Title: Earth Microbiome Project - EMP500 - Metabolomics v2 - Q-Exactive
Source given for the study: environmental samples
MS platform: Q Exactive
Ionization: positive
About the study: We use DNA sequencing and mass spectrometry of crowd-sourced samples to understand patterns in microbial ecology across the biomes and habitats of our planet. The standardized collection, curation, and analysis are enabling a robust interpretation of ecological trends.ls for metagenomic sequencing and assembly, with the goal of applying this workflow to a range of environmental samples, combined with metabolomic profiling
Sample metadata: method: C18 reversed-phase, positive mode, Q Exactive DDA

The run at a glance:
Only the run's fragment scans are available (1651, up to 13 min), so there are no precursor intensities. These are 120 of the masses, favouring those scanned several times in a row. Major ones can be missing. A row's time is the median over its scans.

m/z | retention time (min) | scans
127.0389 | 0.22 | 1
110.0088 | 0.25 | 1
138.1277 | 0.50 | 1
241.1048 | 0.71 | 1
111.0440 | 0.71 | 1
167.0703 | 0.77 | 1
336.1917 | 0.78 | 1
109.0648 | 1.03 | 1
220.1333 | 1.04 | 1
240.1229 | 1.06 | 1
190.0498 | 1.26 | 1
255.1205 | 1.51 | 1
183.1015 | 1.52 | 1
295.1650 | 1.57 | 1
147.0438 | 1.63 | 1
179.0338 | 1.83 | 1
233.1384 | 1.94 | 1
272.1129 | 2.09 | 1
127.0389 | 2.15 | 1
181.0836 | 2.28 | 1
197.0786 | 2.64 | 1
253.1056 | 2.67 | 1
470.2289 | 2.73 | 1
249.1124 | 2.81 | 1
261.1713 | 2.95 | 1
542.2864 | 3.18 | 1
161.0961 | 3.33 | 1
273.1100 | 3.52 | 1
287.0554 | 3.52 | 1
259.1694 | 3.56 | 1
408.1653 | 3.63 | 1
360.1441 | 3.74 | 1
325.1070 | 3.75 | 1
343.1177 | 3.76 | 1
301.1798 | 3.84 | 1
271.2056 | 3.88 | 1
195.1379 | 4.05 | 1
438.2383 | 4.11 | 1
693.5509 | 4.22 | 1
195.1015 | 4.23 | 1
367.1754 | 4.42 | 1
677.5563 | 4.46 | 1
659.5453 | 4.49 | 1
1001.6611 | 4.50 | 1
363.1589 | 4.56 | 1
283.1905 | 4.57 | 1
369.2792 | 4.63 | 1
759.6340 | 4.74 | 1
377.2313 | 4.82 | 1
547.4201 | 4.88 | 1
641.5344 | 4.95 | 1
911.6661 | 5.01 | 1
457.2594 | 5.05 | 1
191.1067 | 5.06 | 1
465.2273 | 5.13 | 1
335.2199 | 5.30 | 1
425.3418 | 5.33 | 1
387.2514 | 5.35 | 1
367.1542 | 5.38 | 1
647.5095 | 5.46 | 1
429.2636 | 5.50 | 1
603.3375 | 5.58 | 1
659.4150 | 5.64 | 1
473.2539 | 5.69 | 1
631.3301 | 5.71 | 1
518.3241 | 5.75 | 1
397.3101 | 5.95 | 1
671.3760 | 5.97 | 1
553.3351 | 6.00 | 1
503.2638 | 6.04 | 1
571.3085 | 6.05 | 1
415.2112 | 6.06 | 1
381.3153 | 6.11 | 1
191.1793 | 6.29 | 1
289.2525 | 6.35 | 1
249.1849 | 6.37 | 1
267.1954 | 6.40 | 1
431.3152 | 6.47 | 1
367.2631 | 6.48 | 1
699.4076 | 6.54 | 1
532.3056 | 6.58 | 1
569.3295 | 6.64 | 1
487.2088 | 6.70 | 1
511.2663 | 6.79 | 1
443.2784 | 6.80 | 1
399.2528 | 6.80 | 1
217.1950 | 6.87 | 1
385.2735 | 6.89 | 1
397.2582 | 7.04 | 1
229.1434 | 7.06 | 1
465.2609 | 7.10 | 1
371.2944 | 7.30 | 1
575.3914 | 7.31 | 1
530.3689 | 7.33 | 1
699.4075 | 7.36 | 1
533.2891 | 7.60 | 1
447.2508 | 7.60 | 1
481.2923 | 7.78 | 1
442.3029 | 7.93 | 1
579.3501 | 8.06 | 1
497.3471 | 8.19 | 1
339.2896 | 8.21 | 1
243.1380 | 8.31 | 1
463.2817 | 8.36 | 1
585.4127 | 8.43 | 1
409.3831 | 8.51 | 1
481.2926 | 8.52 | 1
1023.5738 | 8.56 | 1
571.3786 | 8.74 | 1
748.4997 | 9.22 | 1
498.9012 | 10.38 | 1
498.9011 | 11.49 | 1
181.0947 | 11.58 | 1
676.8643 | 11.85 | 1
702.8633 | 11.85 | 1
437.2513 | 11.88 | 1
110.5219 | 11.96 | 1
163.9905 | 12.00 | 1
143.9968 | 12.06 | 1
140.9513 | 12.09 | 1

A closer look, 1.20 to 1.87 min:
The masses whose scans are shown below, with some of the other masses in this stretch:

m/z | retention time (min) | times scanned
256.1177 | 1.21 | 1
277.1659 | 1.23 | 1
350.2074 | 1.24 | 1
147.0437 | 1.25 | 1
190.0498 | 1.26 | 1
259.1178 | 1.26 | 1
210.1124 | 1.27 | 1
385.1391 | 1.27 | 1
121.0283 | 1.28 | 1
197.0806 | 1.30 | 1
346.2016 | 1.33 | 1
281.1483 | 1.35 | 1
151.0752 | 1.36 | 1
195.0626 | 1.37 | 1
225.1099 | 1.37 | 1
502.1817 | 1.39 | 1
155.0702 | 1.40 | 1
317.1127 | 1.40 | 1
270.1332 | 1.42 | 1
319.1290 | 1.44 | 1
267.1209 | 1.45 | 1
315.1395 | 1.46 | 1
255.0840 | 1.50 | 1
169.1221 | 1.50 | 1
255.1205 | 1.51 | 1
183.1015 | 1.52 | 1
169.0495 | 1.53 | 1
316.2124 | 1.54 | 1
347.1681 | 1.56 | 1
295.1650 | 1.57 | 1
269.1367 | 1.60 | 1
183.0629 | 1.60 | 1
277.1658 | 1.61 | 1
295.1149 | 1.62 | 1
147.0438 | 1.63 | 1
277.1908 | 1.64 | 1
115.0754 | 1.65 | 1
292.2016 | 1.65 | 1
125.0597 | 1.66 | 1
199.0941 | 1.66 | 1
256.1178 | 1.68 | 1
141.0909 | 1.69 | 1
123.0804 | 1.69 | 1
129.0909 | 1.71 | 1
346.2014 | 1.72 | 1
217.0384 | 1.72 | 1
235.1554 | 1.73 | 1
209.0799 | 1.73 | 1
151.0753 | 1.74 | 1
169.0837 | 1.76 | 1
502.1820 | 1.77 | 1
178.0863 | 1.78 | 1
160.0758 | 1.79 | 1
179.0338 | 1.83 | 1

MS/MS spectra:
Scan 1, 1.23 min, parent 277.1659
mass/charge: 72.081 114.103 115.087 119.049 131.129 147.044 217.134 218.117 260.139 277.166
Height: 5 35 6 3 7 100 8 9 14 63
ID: C14H20N4O2, seen as [M+H]+. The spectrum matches Coumaroyl agmatine, NC(N)=NCCCCNC(=O)C=Cc1ccc(O)cc1 (MSI level 2).
Peaks:
  277.166 = C14H21N4O2+ (precursor)
  260.139 = C14H18N3O2+ (NH3 lost)
  218.117 = C13H16NO2+ (CH5N3 lost)
  217.134 = C13H17N2O+ (CH4N2O lost)
  147.044 = C9H7O2+ coumaroyl acylium
  131.129 = C5H15N4+ (C9H6O2 lost)
  119.049 = C8H7O+ (C6H14N4O lost)
  115.087 = C5H11N2O+ (C9H10N2O lost)
  114.103 = C5H12N3+ (C9H9NO2 lost)
  72.081 = C4H10N+

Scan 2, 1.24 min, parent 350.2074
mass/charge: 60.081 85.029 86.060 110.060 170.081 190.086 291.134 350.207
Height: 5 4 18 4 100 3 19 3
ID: Ion formula probably C18H28N3O4+.
Peaks:
  350.207 = C18H28N3O4+ (precursor)
  291.134 = C15H19N2O4+ (C3H9N lost)
  170.081 = C8H12NO3+ (C10H16N2O lost)
  86.060 = C4H8NO+
  85.029 = C4H5O2+
  60.081 = C3H10N+

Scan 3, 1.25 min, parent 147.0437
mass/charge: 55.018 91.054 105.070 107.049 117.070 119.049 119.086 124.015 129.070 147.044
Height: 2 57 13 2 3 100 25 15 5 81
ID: Ion formula C9H7O2+; adduct and structure open.
Peaks:
  147.044 = C9H7O2+ (precursor)
  119.049 = C8H7O+ (CO lost)
  91.054 = C7H7+ (C2O2 lost)

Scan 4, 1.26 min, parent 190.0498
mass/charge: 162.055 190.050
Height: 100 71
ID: Likely formula C10H7NO3 ([M+H]+, ion C10H8NO3+).
Structure candidates for C10H7NO3 [M+H]+, most likely first:
  Kynurenic acid, O=C(O)c1cc(=O)c2ccccc2[nH]1, p=0.36
  1-oxo-1,2-dihydroisoquinoline-3-carboxylic acid, O=C(O)c1cc2ccccc2c(O)n1, p=0.11
  8-hydroxy-2-quinolinecarboxylic acid, O=C(O)c1ccc2cccc(O)c2n1, p=0.08
  none of these, p=0.45
Peaks:
  190.050 = C10H8NO3+ (precursor)
  162.055 = C9H8NO2+ (CO lost)

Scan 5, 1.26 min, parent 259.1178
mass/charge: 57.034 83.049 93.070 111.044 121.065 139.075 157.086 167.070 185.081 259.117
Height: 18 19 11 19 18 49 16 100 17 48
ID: Ion formula C12H19O6+; adduct and structure open.
Peaks:
  259.117 = C12H19O6+ (precursor)
  185.081 = C9H13O4+ (C3H6O2 lost)
  167.070 = C9H11O3+ (C3H8O3 lost)
  157.086 = C8H13O3+ (C4H6O3 lost)
  139.075 = C8H11O2+ (C4H8O4 lost)
  121.065 = C8H9O+ (C4H10O5 lost)
  111.044 = C6H7O2+ (C6H12O4 lost)
  93.070 = C7H9+ (C5H10O6 lost)
  83.049 = C5H7O+ (C7H12O5 lost)
  57.034 = C3H5O+

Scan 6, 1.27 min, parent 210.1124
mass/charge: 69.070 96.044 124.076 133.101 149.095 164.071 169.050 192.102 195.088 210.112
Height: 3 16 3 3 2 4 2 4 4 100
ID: Likely formula C11H15NO3 ([M+H]+, ion C11H16NO3+).
Peaks:
  210.112 = C11H16NO3+ (precursor)
  195.088 = C10H13NO3+•
  192.102 = C11H14NO2+ (H2O lost)
  164.071 = C9H10NO2+ (C2H6O lost)
  149.095 = C10H13O+ (CH3NO2 lost)
  124.076 = C7H10NO+ (C4H6O2 lost)
  96.044 = C5H6NO+ (C6H10O2 lost)
  69.070 = C5H9+ (C6H7NO3 lost)

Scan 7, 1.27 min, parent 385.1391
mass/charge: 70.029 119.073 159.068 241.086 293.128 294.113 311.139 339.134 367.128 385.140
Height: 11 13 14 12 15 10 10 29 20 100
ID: Ion formula C20H21N2O6+; adduct and structure open. Likely class: Carboxylic acids and derivatives.
Peaks:
  385.140 = C20H21N2O6+ (precursor)
  367.128 = C20H19N2O5+ (H2O lost)
  339.134 = C19H19N2O4+ (CH2O2 lost)
  311.139 = C18H19N2O3+ (C2H2O3 lost)
  294.113 = C18H16NO3+ (C2H5NO3 lost)
  293.128 = C18H17N2O2+ (C2H4O4 lost)
  241.086 = C15H13O3+ (C5H8N2O3 lost)
  159.068 = C10H9NO+•
  119.073 = C8H9N+•
  70.029 = C3H4NO+

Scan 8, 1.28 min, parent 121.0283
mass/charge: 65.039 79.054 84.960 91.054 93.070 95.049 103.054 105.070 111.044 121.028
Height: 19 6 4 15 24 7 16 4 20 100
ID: Ion formula C7H5O2+; adduct and structure open.

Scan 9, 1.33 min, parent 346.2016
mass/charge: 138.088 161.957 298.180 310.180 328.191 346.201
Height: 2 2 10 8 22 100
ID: Ion formula C20H28NO4+; adduct and structure open. Likely class: Prenol lipids.
Peaks:
  346.201 = C20H28NO4+ (precursor)
  328.191 = C20H26NO3+ (H2O lost)
  310.180 = C20H24NO2+ (2 H2O lost)
  298.180 = C19H24NO2+ (CH4O2 lost)

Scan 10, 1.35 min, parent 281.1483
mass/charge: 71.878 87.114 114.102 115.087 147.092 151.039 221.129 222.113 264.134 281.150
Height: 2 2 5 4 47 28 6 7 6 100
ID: Fragments with one fitting formula: 147.092 C9H11N2+, 115.087 C5H11N2O+, 114.102 C5H12N3+. No confident formula. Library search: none.

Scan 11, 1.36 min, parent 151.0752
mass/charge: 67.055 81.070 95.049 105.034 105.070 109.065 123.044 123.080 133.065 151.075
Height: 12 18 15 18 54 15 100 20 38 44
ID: Ion formula C9H11O2+; adduct and structure open. This scan alone may not settle the call.
Peaks:
  151.075 = C9H11O2+ (precursor)
  133.065 = C9H9O+ (H2O lost)
  123.080 = C8H11O+ (CO lost)
  123.044 = C7H7O2+ (C2H4 lost)
  109.065 = C7H9O+ (C2H2O lost)
  105.070 = C8H9+ (CH2O2 lost)
  105.034 = C7H5O+ (C2H6O lost)
  95.049 = C6H7O+ (C3H4O lost)
  81.070 = C6H9+ (C3H2O2 lost)
  67.055 = C5H7+ (C4H4O2 lost)

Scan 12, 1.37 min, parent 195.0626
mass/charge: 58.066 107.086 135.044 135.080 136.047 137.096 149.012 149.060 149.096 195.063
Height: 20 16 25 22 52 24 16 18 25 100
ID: Ion formula probably C8H12NaO4+. This ion alone may not settle the call.

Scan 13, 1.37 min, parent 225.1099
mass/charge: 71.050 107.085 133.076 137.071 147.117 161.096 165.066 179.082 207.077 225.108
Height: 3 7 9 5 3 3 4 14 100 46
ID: Fragments with one fitting formula: 133.076 C8H9N2+. No confident formula. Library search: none.

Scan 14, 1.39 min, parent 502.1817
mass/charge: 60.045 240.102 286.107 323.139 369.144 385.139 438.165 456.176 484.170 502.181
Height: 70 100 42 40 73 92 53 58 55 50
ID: Likely formula C24H27N3O9 ([M+H]+, ion C24H28N3O9+).
Peaks:
  502.181 = C24H28N3O9+ (precursor)
  484.170 = C24H26N3O8+ (H2O lost)
  456.176 = C23H26N3O7+ (CH2O2 lost)
  438.165 = C23H24N3O6+ (CH2O2 + H2O lost)
  385.139 = C20H21N2O6+ (C4H7NO3 lost)
  369.144 = C20H21N2O5+ (C4H7NO4 lost)
  323.139 = C19H19N2O3+ (C5H9NO6 lost)
  286.107 = C16H16NO4+
  240.102 = C15H14NO2+
  60.045 = C2H6NO+

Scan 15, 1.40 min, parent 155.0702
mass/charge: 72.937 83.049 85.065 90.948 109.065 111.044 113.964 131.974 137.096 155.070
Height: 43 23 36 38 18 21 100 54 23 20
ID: Ion formula C8H11O3+; adduct and structure open. This scan alone may not settle the call. Some main peaks are unassigned, so the spectrum may be mixed.

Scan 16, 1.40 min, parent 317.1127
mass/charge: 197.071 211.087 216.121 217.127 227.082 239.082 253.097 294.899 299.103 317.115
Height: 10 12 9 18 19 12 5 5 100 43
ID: Likely formula C16H16N2O5 ([M+H]+, ion C16H17N2O5+).
Peaks:
  317.115 = C16H17N2O5+ (precursor)
  299.103 = C16H15N2O4+ (H2O lost)
  253.097 = C15H13N2O2+ (CH2O2 + H2O lost)
  239.082 = C14H11N2O2+ (C2H6O3 lost)
  227.082 = C13H11N2O2+ (C3H6O3 lost)
  211.087 = C13H11N2O+ (C3H6O4 lost)
  197.071 = C12H9N2O+ (C4H8O4 lost)

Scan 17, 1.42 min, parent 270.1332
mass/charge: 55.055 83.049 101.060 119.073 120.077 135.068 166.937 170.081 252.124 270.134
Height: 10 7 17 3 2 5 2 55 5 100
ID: Likely formula C13H19NO5 ([M+H]+, ion C13H20NO5+).
Peaks:
  270.134 = C13H20NO5+ (precursor)
  252.124 = C13H18NO4+ (H2O lost)
  170.081 = C8H12NO3+ (C5H8O2 lost)
  101.060 = C5H9O2+ (C8H11NO3 lost)
  83.049 = C5H7O+ (C8H13NO4 lost)
  55.055 = C4H7+

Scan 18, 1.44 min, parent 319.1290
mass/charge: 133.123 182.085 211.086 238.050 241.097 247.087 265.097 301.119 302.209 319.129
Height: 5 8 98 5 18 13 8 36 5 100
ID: Likely formula C16H18N2O5 ([M+H]+, ion C16H19N2O5+).
Structure candidates for C16H18N2O5 [M+H]+, most likely first:
  1-(1H-perimidin-2-yl)pentane-1,2,3,4,5-pentol, OCC(O)C(O)C(O)C(O)C1=Nc2cccc3cccc(c23)N1, p=0.16
  1-(9H-pyrido[3,4-b]indol-1-yl)pentane-1,2,3,4,5-pentol, OCC(O)C(O)C(O)C(O)c1nccc2c1[nH]c1ccccc12 (in silico), p=0.13
  1-(1H-benzo[f]benzimidazol-2-yl)pentane-1,2,3,4,5-pentol, OCC(O)C(O)C(O)C(O)c1nc2cc3ccccc3cc2[nH]1, p=0.13
  OCc1cc2c([nH]c3ccccc32)c(C(O)C(O)C(O)CO)n1, p=0.06
  none of these, p=0.52
Peaks:
  319.129 = C16H19N2O5+ (precursor)
  301.119 = C16H17N2O4+ (H2O lost)
  265.097 = C16H13N2O2+ (3 H2O lost)
  247.087 = C16H11N2O+
  241.097 = C14H13N2O2+ (C2H6O3 lost)
  238.050 = C14H8NO3+
  211.086 = C13H11N2O+ (C3H8O4 lost)

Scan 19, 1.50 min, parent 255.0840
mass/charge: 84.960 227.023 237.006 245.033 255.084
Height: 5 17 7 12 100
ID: Ion formula probably C10H16NaO6+. This ion alone may not settle the call.

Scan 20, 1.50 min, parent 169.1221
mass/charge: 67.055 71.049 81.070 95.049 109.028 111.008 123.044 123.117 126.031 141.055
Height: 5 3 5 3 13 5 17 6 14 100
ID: Likely formula C10H16O2 ([M+H]+, ion C10H17O2+). Some main peaks are unassigned, so the spectrum may be mixed.

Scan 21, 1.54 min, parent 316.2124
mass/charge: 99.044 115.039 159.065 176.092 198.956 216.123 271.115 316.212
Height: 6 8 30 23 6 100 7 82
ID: Tentatively COC(=O)CCC(=O)OCCN1C(C)(C)CC(O)CC1(C)C (C16H29NO5, [M+H]+).
Structure candidates for C16H29NO5 [M+H]+, most likely first:
  COC(=O)CCC(=O)OCCN1C(C)(C)CC(O)CC1(C)C, p=0.64
  C=C(CC(=O)OC)OOCCN1C(C)(C)CC(O)CC1(C)C, p=0.06
  COC(=O)CCC(=O)OCCN1C(C)(C)CCC(O)C1(C)C, p=0.03
  none of these, p=0.27
Peaks:
  316.212 = C16H30NO5+ (precursor)
  216.123 = C10H18NO4+ (C6H12O lost)
  176.092 = C7H14NO4+ (C9H16O lost)
  159.065 = C7H11O4+ (C9H19NO lost)
  115.039 = C5H7O3+
  99.044 = C5H7O2+

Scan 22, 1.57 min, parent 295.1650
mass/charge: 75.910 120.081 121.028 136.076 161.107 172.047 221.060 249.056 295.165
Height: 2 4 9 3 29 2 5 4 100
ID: Likely formula C15H22N2O4 ([M+H]+, ion C15H23N2O4+). This scan alone may not settle the call.
Structure candidates for C15H22N2O4 [M+H]+, most likely first:
  H-Leu-Tyr-OH, CC(C)CC(N)C(=O)NC(Cc1ccc(O)cc1)C(=O)O, p=0.28
  Ile-Tyr, CCC(C)C(N)C(=O)NC(Cc1ccc(O)cc1)C(=O)O, p=0.04
  H-Tyr-Leu-OH, CC(C)CC(NC(=O)C(N)Cc1ccc(O)cc1)C(=O)O, p=0.04
  none of these, p=0.64
Peaks:
  295.165 = C15H23N2O4+ (precursor)
  161.107 = C10H13N2+ (C5H10O4 lost)
  136.076 = C8H10NO+ (C7H13NO3 lost)
  121.028 = C7H5O2+ (C8H18N2O2 lost)
  120.081 = C8H10N+ (C7H13NO4 lost)

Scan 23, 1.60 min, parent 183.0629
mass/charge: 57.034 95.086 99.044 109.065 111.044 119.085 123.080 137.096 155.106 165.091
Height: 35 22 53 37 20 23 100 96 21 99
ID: Ion formula probably C7H12NaO4+. This ion alone may not settle the call. Some main peaks are unassigned, so the spectrum may be mixed.

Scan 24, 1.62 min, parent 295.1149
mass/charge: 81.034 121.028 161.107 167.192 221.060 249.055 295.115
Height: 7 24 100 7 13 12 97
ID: Fragments with one fitting formula: 161.107 C10H13N2+, 81.034 C5H5O+. Tentative formulas, best first: C11H15N6O4+, score 0.19. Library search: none.

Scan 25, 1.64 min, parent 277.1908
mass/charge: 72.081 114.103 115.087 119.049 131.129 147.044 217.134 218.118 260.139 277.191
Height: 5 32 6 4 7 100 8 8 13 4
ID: Fragments with one fitting formula: 131.129 C5H15N4+, 115.087 C5H11N2O+, 114.103 C5H12N3+. No confident formula. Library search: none.

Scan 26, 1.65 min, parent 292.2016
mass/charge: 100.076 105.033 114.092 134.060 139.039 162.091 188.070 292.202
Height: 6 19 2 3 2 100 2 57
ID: Likely formula C16H25N3O2 ([M+H]+, ion C16H26N3O2+).
Structure candidates for C16H25N3O2 [M+H]+, most likely first:
  CC(=O)NCCCCNCCCNC(=O)c1ccccc1 (in silico), p=0.13
  CC(=O)NCCCNCCCCNC(=O)c1ccccc1 (in silico), p=0.05
  none of these, p=0.82
Peaks:
  292.202 = C16H26N3O2+ (precursor)
  162.091 = C10H12NO+ (C6H14N2O lost)
  105.033 = C7H5O+ (C9H21N3O lost)
  100.076 = C5H10NO+ (C11H16N2O lost)

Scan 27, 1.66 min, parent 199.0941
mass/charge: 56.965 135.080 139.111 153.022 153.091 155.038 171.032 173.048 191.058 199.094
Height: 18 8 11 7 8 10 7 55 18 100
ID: Ion formula C8H16NaO4+; adduct and structure open. This ion alone may not settle the call.

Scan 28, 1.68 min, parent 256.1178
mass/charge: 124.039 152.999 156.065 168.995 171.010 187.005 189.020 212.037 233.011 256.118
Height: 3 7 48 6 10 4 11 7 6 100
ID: Likely formula C12H17NO5 ([M+H]+, ion C12H18NO5+). This scan alone may not settle the call.
Peaks:
  256.118 = C12H18NO5+ (precursor)
  156.065 = C7H10NO3+ (C5H8O2 lost)
  124.039 = C6H6NO2+ (C6H12O3 lost)

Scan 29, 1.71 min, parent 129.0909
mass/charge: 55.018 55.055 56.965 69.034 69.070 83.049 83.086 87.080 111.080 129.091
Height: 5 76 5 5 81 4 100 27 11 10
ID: Likely formula C7H12O2 ([M+H]+, ion C7H13O2+).
Structure candidates for C7H12O2 [M+H]+, most likely first:
  CCC1CCCC(=O)O1, p=0.04
  4-butan-2-yloxetan-2-one, CCC(C)C1CC(=O)O1, p=0.04
  CC1CCC(=O)OC1C, p=0.04
  none of these, p=0.88
Peaks:
  129.091 = C7H13O2+ (precursor)
  111.080 = C7H11O+ (H2O lost)
  87.080 = C5H11O+ (C2H2O lost)
  83.086 = C6H11+ (CH2O2 lost)
  69.070 = C5H9+ (C2H4O2 lost)
  69.034 = C4H5O+ (C3H8O lost)
  55.055 = C4H7+ (C3H6O2 lost)
  55.018 = C3H3O+ (C4H10O lost)

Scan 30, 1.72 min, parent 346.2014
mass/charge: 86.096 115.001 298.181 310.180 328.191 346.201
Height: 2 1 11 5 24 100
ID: Ion formula C20H28NO4+; adduct and structure open.
Peaks:
  346.201 = C20H28NO4+ (precursor)
  328.191 = C20H26NO3+ (H2O lost)
  310.180 = C20H24NO2+ (2 H2O lost)
  298.181 = C19H24NO2+ (CH4O2 lost)
  86.096 = C5H12N+

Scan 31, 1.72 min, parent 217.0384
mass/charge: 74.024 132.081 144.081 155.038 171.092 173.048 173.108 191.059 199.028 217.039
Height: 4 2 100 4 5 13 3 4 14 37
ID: Mass differences fit H2O to 199.028, CO2 to 173.048. No confident formula. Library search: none.

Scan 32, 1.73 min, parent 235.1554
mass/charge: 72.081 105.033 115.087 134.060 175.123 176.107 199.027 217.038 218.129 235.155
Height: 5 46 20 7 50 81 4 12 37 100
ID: Ion formula C12H19N4O+; adduct and structure open.
Peaks:
  235.155 = C12H19N4O+ (precursor)
  218.129 = C12H16N3O+ (NH3 lost)
  176.107 = C11H14NO+ (CH5N3 lost)
  175.123 = C11H15N2+ (CH4N2O lost)
  134.060 = C8H8NO+ (C4H11N3 lost)
  115.087 = C5H11N2O+ (C7H8N2 lost)
  105.033 = C7H5O+ (C5H14N4 lost)
  72.081 = C4H10N+ (C8H9N3O lost)

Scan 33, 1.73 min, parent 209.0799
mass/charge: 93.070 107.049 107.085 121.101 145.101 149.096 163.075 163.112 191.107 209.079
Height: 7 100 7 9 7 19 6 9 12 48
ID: Fragments with one fitting formula: 149.096 C10H13O+, 107.085 C8H11+, 107.049 C7H7O+, 93.070 C7H9+. No confident formula. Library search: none.

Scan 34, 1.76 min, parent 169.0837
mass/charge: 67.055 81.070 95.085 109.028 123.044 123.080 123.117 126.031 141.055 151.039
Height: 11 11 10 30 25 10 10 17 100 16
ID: Fragments with one fitting formula: 123.044 C7H7O2+, 109.028 C6H5O2+. No confident formula. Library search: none.

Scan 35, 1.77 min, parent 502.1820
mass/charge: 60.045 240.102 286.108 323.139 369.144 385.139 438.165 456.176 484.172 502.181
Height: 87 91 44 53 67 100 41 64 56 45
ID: Likely formula C24H27N3O9 ([M+H]+, ion C24H28N3O9+).
Peaks:
  502.181 = C24H28N3O9+ (precursor)
  484.172 = C24H26N3O8+ (H2O lost)
  456.176 = C23H26N3O7+ (CH2O2 lost)
  438.165 = C23H24N3O6+ (CH2O2 + H2O lost)
  385.139 = C20H21N2O6+ (C4H7NO3 lost)
  369.144 = C20H21N2O5+ (C4H7NO4 lost)
  323.139 = C19H19N2O3+ (C5H9NO6 lost)
  286.108 = C16H16NO4+
  240.102 = C15H14NO2+
  60.045 = C2H6NO+

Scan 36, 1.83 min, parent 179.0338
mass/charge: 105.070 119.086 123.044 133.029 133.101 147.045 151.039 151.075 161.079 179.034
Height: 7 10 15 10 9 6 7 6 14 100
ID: Likely formula C9H6O4 ([M+H]+, ion C9H7O4+).

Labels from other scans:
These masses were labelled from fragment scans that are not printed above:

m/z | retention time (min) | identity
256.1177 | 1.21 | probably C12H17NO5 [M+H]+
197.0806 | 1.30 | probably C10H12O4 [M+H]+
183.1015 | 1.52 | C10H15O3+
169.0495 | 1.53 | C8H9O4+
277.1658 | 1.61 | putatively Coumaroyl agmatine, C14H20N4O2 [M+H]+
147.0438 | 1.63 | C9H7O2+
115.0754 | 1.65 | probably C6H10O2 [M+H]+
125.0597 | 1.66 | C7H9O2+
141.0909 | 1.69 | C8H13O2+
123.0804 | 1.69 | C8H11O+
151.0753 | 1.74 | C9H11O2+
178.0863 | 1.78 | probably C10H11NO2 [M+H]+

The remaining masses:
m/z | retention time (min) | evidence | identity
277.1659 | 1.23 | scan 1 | putatively Coumaroyl agmatine, C14H20N4O2 [M+H]+
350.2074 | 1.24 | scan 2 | tentatively C18H28N3O4+
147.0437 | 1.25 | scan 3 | C9H7O2+
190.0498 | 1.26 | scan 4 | probably C10H7NO3 [M+H]+
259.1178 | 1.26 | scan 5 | C12H19O6+
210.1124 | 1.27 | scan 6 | probably C11H15NO3 [M+H]+
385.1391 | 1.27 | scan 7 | C20H21N2O6+
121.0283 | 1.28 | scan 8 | probably C7H5O2+
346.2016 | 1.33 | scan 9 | C20H28NO4+
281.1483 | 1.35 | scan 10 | not assigned
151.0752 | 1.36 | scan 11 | probably C9H11O2+
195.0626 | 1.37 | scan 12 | tentatively C8H12NaO4+
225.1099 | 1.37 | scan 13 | not assigned
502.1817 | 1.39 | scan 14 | probably C24H27N3O9 [M+H]+
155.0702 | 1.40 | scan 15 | probably C8H11O3+ (the spectrum may be mixed)
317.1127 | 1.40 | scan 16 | probably C16H16N2O5 [M+H]+
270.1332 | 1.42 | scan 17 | probably C13H19NO5 [M+H]+
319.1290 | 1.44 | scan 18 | probably C16H18N2O5 [M+H]+
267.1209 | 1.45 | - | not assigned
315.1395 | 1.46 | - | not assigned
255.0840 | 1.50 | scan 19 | tentatively C10H16NaO6+
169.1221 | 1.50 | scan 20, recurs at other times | probably C10H16O2 [M+H]+ (the spectrum may be mixed) (perhaps background, or a peak's tail)
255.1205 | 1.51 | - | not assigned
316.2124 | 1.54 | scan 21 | tentatively COC(=O)CCC(=O)OCCN1C(C)(C)CC(O)CC1(C)C, C16H29NO5 [M+H]+, usually a lab contaminant
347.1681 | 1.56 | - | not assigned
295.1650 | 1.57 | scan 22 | probably C15H22N2O4 [M+H]+
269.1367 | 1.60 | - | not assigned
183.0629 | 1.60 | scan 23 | tentatively C7H12NaO4+ (the spectrum may be mixed)
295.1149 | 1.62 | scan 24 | not assigned
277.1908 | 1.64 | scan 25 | not assigned
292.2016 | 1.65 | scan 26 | probably C16H25N3O2 [M+H]+
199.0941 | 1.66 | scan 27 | probably C8H16NaO4+
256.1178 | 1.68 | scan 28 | probably C12H17NO5 [M+H]+
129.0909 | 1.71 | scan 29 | probably C7H12O2 [M+H]+
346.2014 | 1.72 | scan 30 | C20H28NO4+
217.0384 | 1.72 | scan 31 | not assigned
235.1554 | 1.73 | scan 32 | C12H19N4O+
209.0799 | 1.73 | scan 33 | not assigned
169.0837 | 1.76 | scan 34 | not assigned
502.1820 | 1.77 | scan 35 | probably C24H27N3O9 [M+H]+
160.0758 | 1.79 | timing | probably [M+H-H2O]+ of the molecule that gives 178.0863 (C10H11NO2)
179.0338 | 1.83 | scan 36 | probably C9H6O4 [M+H]+

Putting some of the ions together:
- At 1.78 min, 2 masses probably come from one molecule, C10H11NO2: 178.0863 [M+H]+ and 160.0758 [M+H-H2O]+.